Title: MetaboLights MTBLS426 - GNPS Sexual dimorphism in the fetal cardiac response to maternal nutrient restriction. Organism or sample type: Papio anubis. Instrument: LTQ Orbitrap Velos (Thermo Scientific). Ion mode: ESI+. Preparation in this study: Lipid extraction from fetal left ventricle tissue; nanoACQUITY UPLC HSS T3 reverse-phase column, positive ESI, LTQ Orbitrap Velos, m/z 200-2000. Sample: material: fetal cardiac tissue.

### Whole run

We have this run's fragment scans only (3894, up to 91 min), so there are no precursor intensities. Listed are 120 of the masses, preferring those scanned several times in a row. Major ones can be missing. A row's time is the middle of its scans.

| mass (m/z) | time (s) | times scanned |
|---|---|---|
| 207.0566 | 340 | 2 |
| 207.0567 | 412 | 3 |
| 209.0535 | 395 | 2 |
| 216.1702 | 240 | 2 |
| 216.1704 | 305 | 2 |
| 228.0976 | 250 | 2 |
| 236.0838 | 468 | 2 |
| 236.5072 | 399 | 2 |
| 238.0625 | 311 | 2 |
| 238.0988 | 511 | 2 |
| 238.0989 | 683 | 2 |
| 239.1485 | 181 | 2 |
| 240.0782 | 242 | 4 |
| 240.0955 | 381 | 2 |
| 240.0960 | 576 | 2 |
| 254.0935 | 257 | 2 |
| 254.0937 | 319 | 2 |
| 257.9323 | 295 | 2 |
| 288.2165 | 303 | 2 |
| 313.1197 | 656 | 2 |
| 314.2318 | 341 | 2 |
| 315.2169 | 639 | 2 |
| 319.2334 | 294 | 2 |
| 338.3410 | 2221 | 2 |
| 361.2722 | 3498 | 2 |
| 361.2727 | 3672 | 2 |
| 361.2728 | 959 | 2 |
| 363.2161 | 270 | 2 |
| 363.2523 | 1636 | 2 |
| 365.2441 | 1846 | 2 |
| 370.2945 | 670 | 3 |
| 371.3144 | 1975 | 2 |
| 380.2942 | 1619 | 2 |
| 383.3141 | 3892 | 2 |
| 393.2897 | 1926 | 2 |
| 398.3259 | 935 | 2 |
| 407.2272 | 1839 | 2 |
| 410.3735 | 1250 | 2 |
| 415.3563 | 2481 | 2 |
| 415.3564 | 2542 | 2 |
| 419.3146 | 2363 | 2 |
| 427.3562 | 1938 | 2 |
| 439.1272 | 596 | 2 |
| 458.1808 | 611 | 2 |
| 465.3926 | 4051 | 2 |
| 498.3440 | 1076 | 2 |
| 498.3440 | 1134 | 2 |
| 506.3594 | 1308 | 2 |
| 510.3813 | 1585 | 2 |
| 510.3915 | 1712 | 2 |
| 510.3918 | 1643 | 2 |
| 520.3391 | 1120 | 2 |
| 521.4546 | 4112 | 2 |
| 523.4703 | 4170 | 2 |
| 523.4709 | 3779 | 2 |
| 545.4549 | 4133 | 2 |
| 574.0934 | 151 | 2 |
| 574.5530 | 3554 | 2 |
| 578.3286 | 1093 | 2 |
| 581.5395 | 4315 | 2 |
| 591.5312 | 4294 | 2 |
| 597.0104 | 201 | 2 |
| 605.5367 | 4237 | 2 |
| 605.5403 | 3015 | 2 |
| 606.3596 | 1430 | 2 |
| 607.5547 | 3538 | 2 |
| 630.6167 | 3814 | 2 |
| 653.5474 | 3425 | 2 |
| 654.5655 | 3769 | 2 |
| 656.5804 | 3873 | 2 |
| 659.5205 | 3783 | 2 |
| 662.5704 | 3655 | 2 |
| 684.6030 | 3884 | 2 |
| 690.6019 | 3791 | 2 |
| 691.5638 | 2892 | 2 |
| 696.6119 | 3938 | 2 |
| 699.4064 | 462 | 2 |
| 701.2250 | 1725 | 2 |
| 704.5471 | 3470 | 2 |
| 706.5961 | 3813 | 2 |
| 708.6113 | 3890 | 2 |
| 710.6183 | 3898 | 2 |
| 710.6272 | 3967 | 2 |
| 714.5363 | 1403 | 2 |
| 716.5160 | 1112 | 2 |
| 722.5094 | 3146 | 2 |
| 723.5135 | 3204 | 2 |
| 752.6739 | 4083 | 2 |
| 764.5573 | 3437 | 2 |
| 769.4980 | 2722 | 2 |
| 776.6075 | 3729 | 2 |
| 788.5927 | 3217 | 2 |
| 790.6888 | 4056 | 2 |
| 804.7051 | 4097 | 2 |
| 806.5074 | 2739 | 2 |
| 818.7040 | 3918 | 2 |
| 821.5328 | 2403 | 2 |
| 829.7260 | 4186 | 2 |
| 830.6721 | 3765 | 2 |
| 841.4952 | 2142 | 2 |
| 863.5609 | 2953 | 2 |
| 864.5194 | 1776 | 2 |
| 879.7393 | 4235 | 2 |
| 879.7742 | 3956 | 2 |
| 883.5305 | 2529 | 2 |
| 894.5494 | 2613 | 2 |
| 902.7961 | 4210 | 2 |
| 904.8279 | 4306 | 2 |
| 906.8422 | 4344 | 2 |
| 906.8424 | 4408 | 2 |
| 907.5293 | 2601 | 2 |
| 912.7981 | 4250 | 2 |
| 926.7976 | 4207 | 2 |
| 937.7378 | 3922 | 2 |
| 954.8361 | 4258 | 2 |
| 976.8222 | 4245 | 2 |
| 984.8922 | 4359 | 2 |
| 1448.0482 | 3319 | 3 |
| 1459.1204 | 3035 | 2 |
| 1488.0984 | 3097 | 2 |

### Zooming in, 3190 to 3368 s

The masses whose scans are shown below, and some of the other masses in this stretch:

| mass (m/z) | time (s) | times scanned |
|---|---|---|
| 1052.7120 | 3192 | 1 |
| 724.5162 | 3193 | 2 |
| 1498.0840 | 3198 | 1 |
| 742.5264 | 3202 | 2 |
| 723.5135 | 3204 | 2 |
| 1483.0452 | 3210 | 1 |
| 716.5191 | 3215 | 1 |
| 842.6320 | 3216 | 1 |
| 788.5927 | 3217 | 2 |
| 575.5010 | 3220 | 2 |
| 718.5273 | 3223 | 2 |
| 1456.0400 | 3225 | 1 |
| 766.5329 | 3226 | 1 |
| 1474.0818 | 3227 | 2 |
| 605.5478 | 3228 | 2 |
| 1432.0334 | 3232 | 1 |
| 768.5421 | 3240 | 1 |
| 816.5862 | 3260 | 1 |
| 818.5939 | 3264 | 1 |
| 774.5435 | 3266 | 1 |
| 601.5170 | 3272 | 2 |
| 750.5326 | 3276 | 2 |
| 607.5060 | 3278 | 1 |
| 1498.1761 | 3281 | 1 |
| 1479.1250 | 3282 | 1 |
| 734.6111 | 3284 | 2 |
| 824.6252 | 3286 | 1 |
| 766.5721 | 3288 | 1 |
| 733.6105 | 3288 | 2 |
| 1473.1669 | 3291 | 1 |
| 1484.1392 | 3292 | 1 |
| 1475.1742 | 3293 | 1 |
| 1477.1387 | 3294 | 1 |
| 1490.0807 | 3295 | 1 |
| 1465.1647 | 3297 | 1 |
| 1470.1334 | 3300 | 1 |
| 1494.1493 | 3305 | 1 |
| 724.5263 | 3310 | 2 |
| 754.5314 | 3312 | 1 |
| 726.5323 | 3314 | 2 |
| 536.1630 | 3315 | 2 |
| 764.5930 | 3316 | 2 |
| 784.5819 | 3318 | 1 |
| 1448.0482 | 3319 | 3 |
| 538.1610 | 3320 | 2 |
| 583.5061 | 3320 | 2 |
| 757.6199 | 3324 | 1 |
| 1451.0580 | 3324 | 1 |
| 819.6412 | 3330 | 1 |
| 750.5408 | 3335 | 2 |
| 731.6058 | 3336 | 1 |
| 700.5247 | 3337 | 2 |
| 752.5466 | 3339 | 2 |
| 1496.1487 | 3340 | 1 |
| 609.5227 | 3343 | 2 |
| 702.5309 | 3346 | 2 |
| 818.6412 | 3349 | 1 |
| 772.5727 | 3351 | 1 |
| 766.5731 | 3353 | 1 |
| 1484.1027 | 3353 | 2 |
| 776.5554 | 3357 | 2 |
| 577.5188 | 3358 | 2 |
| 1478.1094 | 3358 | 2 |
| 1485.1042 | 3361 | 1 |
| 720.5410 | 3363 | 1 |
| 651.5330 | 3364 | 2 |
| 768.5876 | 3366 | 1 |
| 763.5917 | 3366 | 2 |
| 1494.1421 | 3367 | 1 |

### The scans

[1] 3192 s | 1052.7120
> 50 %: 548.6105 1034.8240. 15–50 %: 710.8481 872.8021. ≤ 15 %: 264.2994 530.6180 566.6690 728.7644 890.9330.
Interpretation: Ion formula probably C54H102NO18+. A better scan would help confirm this. Much of the strong signal is not assigned to this ion.

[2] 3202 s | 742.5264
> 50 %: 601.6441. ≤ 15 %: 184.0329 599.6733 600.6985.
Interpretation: Ion formula probably C41H75NO8P+. What was isolated is the M+2 isotope of that ion.

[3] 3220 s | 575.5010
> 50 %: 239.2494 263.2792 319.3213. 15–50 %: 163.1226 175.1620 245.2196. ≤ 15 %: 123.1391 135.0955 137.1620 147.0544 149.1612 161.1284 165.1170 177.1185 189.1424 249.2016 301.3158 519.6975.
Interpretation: Ion formula C37H67O4+; adduct and structure open. A better scan would help confirm this. Much of the strong signal is not assigned to this ion.

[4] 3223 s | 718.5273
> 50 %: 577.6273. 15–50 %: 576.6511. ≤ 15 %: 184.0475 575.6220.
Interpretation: Ion formula probably C39H75NO8P+. What was isolated is the M+2 isotope of that ion.

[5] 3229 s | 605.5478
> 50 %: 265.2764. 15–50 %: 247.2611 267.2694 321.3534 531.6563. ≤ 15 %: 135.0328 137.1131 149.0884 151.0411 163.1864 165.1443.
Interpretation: Ion formula C39H73O4+; adduct and structure open. A better scan would help confirm this.

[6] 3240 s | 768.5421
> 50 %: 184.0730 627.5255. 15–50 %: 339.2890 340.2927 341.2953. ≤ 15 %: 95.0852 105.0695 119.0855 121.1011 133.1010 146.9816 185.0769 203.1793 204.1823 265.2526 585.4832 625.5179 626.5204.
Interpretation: Losses from the precursor: C2H8NO4P to 627.5255. Low-mass fragments fit 133.1010 C10H13+, 121.1011 C9H13+, 119.0855 C9H11+, 105.0695 C8H9+, 95.0852 C7H11+.

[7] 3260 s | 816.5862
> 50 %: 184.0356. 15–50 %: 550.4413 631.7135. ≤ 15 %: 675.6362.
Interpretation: Ion formula probably C48H83NO7P+. A better scan would help confirm this.

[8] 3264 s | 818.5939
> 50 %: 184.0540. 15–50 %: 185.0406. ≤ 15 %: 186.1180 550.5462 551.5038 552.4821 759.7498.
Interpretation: Ion formula probably C48H83NO7P+. What was isolated is the M+2 isotope of that ion.

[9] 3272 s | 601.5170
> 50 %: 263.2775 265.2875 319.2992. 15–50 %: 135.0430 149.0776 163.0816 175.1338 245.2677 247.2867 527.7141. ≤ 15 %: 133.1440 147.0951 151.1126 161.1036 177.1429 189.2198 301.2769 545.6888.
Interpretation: Ion formula probably C39H69O4+.

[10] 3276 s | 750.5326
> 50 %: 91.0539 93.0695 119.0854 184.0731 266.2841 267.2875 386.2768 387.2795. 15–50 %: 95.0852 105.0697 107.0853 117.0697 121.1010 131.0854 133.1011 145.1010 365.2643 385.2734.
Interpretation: Low-mass fragments fit 145.1010 C11H13+, 133.1011 C10H13+, 131.0854 C10H11+, 121.1010 C9H13+, 119.0854 C9H11+, 117.0697 C9H9+, 107.0853 C8H11+, 105.0697 C8H9+, 95.0852 C7H11+, 93.0695 C7H9+, 91.0539 C7H7+. Possible markers: 91.0539 (benzyl or tropylium).

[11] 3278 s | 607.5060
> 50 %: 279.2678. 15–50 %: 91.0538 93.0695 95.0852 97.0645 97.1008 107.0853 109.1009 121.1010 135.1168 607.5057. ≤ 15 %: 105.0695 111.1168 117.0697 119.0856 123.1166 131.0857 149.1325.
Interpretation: Ion formula probably C41H67O3+.
Fragment ions: 91.0538: C7H7+ | 93.0695: C7H9+ | 95.0852: C7H11+ | 97.0645: C6H9O+ | 97.1008: C7H13+ | 105.0695: C8H9+ | 107.0853: C8H11+ | 109.1009: C8H13+ | 111.1168: C8H15+ | 117.0697: C9H9+ | 119.0856: C9H11+ | 121.1010: C9H13+ | 123.1166: C9H15+ | 131.0857: C10H11+ | 135.1168: C10H15+ | 149.1325: C11H17+ | 279.2678: C19H35O+ | 607.5057: C41H67O3+ (precursor)

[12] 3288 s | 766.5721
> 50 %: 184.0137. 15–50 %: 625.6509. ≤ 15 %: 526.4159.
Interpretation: Probably PC 36:3, C44H82NO8P, as [M+H-H2O]+.

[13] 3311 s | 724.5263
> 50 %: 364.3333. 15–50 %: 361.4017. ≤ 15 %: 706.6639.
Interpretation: Ion formula C41H75NO7P+; adduct and structure open. Likely class: Glycerophospholipids. A better scan would help confirm this.

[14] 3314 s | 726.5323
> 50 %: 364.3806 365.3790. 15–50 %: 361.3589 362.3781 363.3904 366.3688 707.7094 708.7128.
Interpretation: Ion formula probably C41H75NO7P+. What was isolated is the M+2 isotope of that ion.

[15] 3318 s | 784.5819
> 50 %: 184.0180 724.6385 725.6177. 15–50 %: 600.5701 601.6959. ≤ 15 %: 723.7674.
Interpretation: Ion formula probably C44H83NO8P+. Much of the strong signal is not assigned to this ion.

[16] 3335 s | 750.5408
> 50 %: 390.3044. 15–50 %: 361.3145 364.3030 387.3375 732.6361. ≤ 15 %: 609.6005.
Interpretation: Ion formula C43H77NO7P+; adduct and structure open. Likely class: Glycerophospholipids. A better scan would help confirm this.

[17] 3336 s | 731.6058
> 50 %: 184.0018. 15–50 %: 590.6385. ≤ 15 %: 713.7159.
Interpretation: Ion formula C41H84N2O6P+; adduct and structure open. A better scan would help confirm this.

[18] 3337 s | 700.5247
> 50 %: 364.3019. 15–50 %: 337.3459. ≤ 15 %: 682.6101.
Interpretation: Ion formula C39H75NO7P+; adduct and structure open. A better scan would help confirm this.

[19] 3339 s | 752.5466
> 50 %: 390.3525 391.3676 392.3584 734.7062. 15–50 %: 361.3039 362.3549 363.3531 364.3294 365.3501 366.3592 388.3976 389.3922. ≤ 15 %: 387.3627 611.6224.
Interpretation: Ion formula probably C43H77NO7P+. What was isolated is the M+2 isotope of that ion.

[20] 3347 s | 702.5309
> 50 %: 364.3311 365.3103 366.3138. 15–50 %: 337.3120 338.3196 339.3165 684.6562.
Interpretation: Ion formula probably C39H75NO7P+. What was isolated is the M+2 isotope of that ion.

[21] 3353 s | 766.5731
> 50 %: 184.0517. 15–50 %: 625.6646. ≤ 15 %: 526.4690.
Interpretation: Probably PC 36:3, C44H82NO8P, as [M+H-H2O]+.

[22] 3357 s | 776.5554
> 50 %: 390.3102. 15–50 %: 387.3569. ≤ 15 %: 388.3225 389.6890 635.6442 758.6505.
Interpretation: Ion formula probably C45H79NO7P+.

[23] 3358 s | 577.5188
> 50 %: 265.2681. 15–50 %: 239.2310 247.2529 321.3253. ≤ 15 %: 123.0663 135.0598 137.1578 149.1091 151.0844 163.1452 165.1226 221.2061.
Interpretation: Ion formula C37H69O4+; adduct and structure open. A better scan would help confirm this. Much of the strong signal is not assigned to this ion.

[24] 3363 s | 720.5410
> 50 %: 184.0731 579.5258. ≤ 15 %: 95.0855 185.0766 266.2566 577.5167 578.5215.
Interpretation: Losses from the precursor: C2H8NO4P to 579.5258. Low-mass fragments fit 95.0855 C7H11+.

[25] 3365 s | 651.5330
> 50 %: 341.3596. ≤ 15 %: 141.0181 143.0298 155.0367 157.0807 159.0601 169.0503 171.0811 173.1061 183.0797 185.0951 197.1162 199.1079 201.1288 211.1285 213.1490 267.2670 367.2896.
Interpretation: Ion formula C43H71O4+; adduct and structure open. A better scan would help confirm this. Much of the strong signal is not assigned to this ion.

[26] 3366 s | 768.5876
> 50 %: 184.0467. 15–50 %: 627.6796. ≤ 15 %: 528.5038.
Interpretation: Ion formula probably C44H83NO7P+.

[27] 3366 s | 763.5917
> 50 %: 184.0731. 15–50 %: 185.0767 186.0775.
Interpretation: Ion formula probably C41H84N2O8P+.
Fragment ions: 184.0731: C5H15NO4P+

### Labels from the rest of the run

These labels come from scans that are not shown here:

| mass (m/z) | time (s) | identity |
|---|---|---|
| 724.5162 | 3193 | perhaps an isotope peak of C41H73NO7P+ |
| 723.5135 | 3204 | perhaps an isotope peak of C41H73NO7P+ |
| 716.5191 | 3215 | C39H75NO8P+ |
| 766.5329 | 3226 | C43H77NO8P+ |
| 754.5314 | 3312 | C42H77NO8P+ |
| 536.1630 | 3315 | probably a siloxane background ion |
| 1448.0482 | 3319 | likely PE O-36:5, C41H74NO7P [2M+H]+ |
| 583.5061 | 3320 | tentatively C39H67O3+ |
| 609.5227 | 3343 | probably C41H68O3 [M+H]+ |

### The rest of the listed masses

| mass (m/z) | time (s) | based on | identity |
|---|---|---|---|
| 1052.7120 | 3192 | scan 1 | tentatively C54H102NO18+ (the spectrum may be mixed) |
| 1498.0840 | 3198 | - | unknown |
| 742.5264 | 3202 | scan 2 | perhaps an isotope peak of C41H75NO8P+ |
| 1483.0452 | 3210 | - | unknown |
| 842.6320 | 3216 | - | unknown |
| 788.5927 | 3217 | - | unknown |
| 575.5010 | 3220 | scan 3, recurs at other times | probably C37H67O4+ (the spectrum may be mixed) (perhaps background, or a peak's tail) |
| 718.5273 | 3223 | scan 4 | perhaps an isotope peak of C39H75NO8P+ |
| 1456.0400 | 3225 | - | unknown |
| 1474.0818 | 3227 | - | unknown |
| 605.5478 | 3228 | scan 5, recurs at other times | probably C39H73O4+ (perhaps background, or a peak's tail) |
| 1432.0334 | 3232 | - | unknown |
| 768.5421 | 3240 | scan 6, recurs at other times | unknown (perhaps background, or a peak's tail) |
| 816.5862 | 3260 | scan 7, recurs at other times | tentatively C48H83NO7P+ (perhaps background, or a peak's tail) |
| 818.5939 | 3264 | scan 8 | perhaps an isotope peak of C48H83NO7P+ |
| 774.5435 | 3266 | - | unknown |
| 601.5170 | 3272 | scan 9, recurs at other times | tentatively C39H69O4+ (perhaps background, or a peak's tail) |
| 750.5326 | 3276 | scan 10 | unknown |
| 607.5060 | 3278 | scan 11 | tentatively C41H67O3+ |
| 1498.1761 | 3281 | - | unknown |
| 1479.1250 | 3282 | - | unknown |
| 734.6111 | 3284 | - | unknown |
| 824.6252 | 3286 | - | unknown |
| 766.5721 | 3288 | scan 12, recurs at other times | likely PC 36:3, C44H82NO8P [M+H-H2O]+ (perhaps background, or a peak's tail) |
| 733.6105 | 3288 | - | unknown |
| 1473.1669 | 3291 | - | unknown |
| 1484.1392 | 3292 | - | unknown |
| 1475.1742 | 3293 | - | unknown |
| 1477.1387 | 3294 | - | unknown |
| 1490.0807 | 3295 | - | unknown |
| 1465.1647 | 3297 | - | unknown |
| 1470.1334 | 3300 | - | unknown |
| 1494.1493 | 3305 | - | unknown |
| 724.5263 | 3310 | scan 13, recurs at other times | probably C41H75NO7P+ (perhaps background, or a peak's tail) |
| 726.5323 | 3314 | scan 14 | perhaps an isotope peak of C41H75NO7P+ |
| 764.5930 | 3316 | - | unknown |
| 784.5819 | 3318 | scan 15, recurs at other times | tentatively C44H83NO8P+ (the spectrum may be mixed) (perhaps background, or a peak's tail) |
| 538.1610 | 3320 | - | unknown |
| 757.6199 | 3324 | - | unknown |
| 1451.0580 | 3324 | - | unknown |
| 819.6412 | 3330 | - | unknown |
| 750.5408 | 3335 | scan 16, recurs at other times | probably C43H77NO7P+ (perhaps background, or a peak's tail) |
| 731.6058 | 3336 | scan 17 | probably C41H84N2O6P+ |
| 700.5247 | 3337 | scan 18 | probably C39H75NO7P+ |
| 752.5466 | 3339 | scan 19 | perhaps an isotope peak of C43H77NO7P+ |
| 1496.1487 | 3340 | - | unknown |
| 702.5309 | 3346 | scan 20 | perhaps an isotope peak of C39H75NO7P+ |
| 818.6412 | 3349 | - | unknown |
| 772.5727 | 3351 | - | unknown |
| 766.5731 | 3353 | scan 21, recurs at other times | likely PC 36:3, C44H82NO8P [M+H-H2O]+ (perhaps background, or a peak's tail) |
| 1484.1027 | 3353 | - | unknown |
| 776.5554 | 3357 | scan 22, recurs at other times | tentatively C45H79NO7P+ (perhaps background, or a peak's tail) |
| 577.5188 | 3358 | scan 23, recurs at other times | probably C37H69O4+ (the spectrum may be mixed) (perhaps background, or a peak's tail) |
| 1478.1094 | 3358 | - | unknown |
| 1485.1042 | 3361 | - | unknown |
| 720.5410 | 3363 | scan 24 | unknown |
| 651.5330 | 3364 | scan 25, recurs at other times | probably C43H71O4+ (the spectrum may be mixed) (perhaps background, or a peak's tail) |
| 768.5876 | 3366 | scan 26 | tentatively C44H83NO7P+ |
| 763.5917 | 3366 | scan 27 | tentatively C41H84N2O8P+ |
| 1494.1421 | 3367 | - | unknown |